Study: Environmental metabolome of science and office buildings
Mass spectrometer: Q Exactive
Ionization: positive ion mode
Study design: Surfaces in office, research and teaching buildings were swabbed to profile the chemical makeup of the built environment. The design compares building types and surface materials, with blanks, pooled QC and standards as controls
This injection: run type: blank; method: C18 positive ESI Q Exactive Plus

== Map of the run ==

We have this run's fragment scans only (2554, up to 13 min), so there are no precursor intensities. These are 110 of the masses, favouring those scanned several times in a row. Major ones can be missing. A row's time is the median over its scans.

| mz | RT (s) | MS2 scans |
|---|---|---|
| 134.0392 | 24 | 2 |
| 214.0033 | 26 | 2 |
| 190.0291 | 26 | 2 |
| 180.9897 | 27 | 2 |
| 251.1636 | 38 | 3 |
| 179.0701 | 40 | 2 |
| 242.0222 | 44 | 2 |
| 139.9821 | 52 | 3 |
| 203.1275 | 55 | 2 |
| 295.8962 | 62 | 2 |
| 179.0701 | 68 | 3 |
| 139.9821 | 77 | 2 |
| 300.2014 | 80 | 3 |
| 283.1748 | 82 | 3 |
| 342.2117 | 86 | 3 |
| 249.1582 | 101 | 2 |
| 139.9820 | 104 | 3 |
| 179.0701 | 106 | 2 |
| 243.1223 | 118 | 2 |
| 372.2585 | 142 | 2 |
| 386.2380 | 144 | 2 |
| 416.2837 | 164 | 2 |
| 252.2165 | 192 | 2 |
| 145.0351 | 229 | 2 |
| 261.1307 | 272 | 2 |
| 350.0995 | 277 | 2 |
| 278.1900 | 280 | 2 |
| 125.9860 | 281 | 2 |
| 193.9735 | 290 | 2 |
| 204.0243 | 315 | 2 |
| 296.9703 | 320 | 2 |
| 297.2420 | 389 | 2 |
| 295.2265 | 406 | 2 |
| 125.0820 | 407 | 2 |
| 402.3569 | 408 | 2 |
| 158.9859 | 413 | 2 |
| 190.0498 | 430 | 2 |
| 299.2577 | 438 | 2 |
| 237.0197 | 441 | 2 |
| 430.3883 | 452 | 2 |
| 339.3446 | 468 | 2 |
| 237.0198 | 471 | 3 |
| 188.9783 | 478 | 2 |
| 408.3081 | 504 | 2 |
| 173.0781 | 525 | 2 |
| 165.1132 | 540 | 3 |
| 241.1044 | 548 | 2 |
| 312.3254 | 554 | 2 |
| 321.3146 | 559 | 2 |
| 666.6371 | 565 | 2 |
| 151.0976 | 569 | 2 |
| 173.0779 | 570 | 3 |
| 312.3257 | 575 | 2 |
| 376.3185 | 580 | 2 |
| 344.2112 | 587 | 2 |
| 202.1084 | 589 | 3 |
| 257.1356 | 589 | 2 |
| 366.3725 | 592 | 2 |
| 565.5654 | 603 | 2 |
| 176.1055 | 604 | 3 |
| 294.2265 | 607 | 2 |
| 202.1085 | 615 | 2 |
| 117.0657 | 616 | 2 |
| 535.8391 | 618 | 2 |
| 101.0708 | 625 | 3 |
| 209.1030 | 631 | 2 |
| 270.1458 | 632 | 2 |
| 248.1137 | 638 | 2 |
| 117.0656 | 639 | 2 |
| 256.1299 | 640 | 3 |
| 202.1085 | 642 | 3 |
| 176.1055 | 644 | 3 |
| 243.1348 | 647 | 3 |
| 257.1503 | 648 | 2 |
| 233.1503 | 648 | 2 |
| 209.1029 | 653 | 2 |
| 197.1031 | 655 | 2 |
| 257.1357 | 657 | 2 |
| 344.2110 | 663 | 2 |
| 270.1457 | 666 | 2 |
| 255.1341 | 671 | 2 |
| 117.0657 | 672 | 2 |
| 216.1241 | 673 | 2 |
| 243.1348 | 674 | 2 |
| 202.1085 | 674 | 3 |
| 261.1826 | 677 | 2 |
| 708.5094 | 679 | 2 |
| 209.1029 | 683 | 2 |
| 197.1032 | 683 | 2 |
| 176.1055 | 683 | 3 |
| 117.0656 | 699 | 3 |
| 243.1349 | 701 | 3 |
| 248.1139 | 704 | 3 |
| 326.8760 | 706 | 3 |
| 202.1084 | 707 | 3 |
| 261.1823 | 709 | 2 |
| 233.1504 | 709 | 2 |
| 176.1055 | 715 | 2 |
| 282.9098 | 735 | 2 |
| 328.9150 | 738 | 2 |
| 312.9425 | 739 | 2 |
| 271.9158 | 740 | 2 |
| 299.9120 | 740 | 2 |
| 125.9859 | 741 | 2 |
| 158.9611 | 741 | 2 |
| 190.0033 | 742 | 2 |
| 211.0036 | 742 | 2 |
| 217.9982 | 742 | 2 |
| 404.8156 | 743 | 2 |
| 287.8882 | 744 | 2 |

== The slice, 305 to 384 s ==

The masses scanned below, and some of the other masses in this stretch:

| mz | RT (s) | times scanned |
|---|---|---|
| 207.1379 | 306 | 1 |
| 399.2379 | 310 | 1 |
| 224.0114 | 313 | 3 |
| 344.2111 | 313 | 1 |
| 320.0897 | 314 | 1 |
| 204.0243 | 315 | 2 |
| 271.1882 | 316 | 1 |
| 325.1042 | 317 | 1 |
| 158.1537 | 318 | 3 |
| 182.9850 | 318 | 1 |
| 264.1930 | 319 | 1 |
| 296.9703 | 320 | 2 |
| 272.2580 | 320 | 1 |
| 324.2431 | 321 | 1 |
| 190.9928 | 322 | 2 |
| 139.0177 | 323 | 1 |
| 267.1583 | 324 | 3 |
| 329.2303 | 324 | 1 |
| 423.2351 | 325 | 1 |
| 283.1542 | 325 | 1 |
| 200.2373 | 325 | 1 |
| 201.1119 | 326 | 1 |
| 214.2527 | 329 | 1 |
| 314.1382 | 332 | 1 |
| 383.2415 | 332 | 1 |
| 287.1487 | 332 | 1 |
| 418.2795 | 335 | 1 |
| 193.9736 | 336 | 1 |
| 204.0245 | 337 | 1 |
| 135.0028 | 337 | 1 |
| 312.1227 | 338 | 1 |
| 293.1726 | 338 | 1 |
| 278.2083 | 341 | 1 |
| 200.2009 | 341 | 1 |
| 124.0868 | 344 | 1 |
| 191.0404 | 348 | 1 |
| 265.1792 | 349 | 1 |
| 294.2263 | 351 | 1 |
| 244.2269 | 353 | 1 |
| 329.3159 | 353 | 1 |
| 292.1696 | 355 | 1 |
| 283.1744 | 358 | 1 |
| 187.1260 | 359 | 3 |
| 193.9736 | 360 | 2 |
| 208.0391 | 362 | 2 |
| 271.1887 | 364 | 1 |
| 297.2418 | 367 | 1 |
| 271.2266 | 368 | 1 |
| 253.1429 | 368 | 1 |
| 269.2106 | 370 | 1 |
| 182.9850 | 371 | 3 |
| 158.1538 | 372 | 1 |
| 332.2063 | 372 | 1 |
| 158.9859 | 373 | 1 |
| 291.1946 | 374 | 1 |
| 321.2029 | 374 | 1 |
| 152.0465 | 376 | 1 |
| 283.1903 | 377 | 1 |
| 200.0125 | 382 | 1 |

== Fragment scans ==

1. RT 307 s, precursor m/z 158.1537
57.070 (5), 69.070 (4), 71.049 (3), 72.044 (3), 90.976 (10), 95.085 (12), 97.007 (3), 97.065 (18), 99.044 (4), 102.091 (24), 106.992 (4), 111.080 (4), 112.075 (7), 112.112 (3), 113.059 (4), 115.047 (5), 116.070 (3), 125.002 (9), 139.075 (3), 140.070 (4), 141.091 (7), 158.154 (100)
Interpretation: Likely formula C9H19NO ([M+H]+, ion C9H20NO+).

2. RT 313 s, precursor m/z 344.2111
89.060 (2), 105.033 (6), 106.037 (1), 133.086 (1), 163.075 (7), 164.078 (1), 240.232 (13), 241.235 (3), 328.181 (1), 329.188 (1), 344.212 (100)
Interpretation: Small ions: 133.086 C6H13O3+, 89.060 C4H9O2+.

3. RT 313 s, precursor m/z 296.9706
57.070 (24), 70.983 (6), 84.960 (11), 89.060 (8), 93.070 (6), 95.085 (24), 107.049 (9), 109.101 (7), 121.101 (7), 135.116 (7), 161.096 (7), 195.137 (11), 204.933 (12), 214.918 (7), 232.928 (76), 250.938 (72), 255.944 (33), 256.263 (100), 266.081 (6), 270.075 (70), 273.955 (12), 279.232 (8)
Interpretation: Reads as inorganic or metal-containing ion. This scan alone may not settle the call.

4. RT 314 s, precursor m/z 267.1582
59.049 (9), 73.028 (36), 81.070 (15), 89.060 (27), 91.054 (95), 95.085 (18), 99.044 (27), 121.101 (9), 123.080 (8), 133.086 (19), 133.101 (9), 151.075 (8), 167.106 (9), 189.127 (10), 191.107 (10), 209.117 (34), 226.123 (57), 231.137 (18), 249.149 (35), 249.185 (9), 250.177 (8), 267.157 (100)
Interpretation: Ion formula probably C15H23O4+.
Assigned peaks:
  59.049 C3H7O+
  73.028 C3H5O2+
  81.070 C6H9+
  91.054 C7H7+
  95.085 C7H11+
  99.044 C5H7O2+
  121.101 C9H13+
  123.080 C8H11O+
  133.101 C10H13+
  151.075 C9H11O2+
  167.106 C10H15O2+
  189.127 C13H17O+ (loss of C2H6O3)
  191.107 C12H15O2+ (loss of C3H8O2)
  209.117 C12H17O3+ (loss of C3H6O)
  231.137 C15H19O2+ (loss of 2 H2O)
  249.149 C15H21O3+ (loss of H2O)
  267.157 precursor

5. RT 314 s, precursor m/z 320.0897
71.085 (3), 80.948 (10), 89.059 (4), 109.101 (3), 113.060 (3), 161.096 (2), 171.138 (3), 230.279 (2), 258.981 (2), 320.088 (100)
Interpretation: Ion formula probably C17H15NNaO4+. This ion alone may not settle the call.

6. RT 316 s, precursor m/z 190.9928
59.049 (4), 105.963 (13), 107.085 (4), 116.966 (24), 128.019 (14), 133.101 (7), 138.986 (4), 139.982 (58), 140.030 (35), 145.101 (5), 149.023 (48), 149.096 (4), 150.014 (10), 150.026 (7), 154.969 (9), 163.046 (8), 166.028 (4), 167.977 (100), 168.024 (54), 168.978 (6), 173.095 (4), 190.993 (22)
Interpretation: Reads as inorganic or metal-containing ion.

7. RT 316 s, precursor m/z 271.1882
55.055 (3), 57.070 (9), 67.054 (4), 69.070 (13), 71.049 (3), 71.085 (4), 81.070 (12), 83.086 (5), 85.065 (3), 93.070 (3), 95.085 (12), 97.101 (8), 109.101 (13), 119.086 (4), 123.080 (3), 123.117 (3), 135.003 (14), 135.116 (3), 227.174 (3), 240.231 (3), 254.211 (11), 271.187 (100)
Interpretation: Small ions: 135.116 C10H15+, 123.080 C8H11O+, 93.070 C7H9+, 85.065 C5H9O+, 71.085 C5H11+, 71.049 C4H7O+, 69.070 C5H9+, 67.054 C5H7+, 57.070 C4H9+, 55.055 C4H7+.

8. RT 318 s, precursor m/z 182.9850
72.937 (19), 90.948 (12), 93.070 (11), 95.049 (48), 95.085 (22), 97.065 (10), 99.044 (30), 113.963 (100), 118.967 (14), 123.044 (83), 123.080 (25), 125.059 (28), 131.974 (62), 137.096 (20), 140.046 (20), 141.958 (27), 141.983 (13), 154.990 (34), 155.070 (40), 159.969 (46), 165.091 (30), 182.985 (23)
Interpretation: Likely iron adduct ion: FeC5H7N2O2+. This scan alone may not settle the call.

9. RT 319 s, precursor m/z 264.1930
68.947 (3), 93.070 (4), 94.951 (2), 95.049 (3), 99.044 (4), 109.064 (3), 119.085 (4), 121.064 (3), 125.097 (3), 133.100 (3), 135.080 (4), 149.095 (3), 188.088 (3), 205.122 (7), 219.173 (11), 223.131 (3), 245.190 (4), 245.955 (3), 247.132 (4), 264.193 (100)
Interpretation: Ion formula C14H27NNaO2+; adduct and structure open. This ion alone may not settle the call.

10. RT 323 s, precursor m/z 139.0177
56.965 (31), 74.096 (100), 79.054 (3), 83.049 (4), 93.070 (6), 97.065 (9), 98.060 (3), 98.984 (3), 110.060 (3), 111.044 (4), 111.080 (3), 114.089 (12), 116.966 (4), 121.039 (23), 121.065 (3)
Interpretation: Not annotated.

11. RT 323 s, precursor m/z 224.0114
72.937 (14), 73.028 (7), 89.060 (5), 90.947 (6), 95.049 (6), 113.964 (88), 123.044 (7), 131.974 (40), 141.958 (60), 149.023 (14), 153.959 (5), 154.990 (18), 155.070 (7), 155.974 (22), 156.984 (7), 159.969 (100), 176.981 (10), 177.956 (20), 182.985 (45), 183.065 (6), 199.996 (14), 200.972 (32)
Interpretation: Reads as inorganic or metal-containing ion.

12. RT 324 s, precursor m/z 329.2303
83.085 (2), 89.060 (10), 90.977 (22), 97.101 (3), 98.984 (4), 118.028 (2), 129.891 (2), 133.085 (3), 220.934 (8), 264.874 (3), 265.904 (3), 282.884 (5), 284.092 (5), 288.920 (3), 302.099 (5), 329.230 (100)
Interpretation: Ion formula probably C16H34NaO5+. This ion alone may not settle the call.

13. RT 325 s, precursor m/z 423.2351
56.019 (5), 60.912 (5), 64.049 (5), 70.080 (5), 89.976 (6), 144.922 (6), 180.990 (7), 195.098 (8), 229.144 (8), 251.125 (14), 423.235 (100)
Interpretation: Ion formula probably C21H36NaO7+.

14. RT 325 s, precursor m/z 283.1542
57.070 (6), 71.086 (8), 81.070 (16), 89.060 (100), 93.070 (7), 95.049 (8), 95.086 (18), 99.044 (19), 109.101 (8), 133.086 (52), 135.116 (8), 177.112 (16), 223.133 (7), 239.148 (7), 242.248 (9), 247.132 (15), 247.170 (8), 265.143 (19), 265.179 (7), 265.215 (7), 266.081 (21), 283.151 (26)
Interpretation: Likely formula C15H22O5 ([M+H]+, ion C15H23O5+).
Assigned peaks:
  57.070 C4H9+
  71.086 C5H11+
  81.070 C6H9+
  89.060 C4H9O2+
  93.070 C7H9+
  95.049 C6H7O+
  95.086 C7H11+
  99.044 C5H7O2+
  109.101 C8H13+
  133.086 C6H13O3+
  135.116 C10H15+
  177.112 C8H17O4+
  223.133 C13H19O3+ (loss of C2H4O2)
  247.132 C15H19O3+ (loss of 2 H2O)
  265.143 C15H21O4+ (loss of H2O)
  283.151 precursor

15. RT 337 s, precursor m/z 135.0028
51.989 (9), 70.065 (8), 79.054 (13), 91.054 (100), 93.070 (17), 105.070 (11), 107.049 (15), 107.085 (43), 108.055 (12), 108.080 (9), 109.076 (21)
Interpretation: Not annotated.

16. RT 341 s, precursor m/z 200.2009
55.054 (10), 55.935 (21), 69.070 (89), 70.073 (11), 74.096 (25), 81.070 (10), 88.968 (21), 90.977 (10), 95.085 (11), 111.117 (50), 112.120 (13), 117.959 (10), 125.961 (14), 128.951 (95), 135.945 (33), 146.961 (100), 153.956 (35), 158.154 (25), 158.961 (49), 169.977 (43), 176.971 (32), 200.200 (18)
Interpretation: Ion formula probably C12H26NO+. The call may need more than this one scan. Some main peaks are unassigned, so the spectrum may be mixed.

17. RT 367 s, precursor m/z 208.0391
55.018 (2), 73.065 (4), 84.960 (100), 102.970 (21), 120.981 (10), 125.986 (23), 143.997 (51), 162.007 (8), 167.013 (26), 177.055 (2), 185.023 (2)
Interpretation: Likely calcium adduct ion: CaC7H10N3O2+.

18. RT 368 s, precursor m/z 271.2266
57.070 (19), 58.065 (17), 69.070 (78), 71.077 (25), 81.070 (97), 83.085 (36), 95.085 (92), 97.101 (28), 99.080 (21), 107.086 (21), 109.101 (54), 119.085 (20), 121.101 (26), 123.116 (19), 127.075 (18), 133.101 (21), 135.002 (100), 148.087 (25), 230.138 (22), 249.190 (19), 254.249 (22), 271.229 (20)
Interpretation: Ion formula probably C16H31O3+.
Chance of each structure for C16H30O3 [M+H]+:
  Malyngolide, CCCCCCCCCC1(CO)CCC(C)C(=O)O1: 7%
  ethyl 8-hydroxy-3,7,10-trimethylundec-2-enoate, CCOC(=O)C=C(C)CCCC(C)C(O)CC(C)C: 4%
  6-hydroxy-2,6,10-trimethyltridec-10-enoic acid, CCC=C(C)CCCC(C)(O)CCCC(C)C(=O)O: 4%
  other: 85%
Assigned peaks:
  57.070 C4H9+
  69.070 C5H9+
  81.070 C6H9+
  83.085 C6H11+
  95.085 C7H11+
  97.101 C7H13+
  99.080 C6H11O+
  107.086 C8H11+
  109.101 C8H13+
  119.085 C9H11+
  121.101 C9H13+
  123.116 C9H15+
  127.075 C7H11O2+
  133.101 C10H13+
  271.229 precursor

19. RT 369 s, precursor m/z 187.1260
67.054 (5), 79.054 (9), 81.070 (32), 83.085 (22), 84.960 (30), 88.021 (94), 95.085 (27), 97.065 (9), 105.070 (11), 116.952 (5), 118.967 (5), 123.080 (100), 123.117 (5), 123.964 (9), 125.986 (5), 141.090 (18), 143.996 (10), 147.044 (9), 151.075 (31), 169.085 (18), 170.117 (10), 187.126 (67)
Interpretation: Ion formula probably C9H19N2S+.

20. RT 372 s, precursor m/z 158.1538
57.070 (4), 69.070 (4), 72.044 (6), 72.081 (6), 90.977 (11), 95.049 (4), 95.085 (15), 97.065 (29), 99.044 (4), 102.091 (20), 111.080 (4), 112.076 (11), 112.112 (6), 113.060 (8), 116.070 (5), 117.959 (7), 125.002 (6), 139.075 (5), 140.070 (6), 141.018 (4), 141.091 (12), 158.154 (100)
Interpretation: Likely formula C9H19NO ([M+H]+, ion C9H20NO+).

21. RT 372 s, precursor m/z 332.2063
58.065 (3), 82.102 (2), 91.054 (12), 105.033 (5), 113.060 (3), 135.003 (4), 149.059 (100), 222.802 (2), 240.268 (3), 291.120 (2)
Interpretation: Ion formula probably C16H30NO6+. The call may need more than this one scan.
Assigned peaks:
  91.054 C7H7+
  105.033 C7H5O+
  149.059 C9H9O2+

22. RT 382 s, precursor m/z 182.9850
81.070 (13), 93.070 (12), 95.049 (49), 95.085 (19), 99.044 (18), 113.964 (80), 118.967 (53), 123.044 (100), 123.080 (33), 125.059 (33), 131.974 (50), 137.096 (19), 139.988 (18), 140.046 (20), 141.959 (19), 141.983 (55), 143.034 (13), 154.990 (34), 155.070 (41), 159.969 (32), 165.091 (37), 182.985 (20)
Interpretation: Reads as inorganic or metal-containing ion. This scan alone may not settle the call.

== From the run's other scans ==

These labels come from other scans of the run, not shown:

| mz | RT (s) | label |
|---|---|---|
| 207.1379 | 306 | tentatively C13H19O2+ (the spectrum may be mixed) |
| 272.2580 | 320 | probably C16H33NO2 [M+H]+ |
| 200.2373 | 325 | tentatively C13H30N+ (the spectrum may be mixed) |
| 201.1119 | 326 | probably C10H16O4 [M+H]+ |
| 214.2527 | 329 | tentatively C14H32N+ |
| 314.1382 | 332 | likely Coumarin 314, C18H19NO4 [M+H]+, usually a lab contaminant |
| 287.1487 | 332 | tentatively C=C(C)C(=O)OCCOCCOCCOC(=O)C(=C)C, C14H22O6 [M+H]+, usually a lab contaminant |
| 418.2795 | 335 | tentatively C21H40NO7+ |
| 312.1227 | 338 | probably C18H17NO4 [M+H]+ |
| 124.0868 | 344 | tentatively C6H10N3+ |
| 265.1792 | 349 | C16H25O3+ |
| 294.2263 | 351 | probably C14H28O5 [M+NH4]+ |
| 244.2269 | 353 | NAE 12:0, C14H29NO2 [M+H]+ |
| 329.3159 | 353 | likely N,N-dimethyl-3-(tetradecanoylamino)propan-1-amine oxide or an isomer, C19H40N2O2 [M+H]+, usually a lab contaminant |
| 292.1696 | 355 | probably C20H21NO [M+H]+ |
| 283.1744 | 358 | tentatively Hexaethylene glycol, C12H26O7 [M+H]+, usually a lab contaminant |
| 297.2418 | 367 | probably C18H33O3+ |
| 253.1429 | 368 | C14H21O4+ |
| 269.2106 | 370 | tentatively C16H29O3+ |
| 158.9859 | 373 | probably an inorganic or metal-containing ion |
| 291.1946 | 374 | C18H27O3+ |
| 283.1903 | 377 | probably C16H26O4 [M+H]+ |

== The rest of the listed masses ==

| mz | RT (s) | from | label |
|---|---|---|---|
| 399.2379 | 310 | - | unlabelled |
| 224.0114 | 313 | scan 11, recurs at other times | probably an inorganic or metal-containing ion (perhaps background, or a peak's tail) |
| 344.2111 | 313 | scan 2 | unlabelled |
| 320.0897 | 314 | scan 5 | tentatively C17H15NNaO4+ |
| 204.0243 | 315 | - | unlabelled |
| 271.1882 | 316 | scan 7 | unlabelled |
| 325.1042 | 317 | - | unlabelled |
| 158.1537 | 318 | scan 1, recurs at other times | probably C9H19NO [M+H]+ (perhaps background, or a peak's tail) |
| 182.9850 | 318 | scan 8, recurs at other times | probably an iron adduct ion (perhaps background, or a peak's tail) |
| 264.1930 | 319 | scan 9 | probably C14H27NNaO2+ |
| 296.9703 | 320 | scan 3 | probably an inorganic or metal-containing ion |
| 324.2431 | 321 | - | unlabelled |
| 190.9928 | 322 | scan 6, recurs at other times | probably an inorganic or metal-containing ion (perhaps background, or a peak's tail) |
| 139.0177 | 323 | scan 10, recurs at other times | unlabelled (perhaps background, or a peak's tail) |
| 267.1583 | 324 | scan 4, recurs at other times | tentatively C15H23O4+ (perhaps background, or a peak's tail) |
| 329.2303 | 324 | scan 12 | tentatively C16H34NaO5+ |
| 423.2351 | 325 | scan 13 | tentatively C21H36NaO7+ |
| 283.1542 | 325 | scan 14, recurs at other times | probably C15H22O5 [M+H]+ (perhaps background, or a peak's tail) |
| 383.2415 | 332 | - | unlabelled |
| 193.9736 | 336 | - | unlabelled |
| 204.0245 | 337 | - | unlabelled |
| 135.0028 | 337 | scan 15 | unlabelled |
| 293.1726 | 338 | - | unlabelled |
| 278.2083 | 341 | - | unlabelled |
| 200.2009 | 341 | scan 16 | tentatively C12H26NO+ (the spectrum may be mixed) |
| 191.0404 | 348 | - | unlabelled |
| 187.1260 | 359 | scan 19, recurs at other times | tentatively C9H19N2S+ (perhaps background, or a peak's tail) |
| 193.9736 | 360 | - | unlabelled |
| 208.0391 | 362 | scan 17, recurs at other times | probably a calcium adduct ion (perhaps background, or a peak's tail) |
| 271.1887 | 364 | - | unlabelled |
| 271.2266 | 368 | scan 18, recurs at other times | tentatively C16H31O3+ (perhaps background, or a peak's tail) |
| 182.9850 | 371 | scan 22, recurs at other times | probably an inorganic or metal-containing ion (perhaps background, or a peak's tail) |
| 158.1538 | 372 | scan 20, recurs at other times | probably C9H19NO [M+H]+ (perhaps background, or a peak's tail) |
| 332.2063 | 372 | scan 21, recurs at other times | tentatively C16H30NO6+ (perhaps background, or a peak's tail) |
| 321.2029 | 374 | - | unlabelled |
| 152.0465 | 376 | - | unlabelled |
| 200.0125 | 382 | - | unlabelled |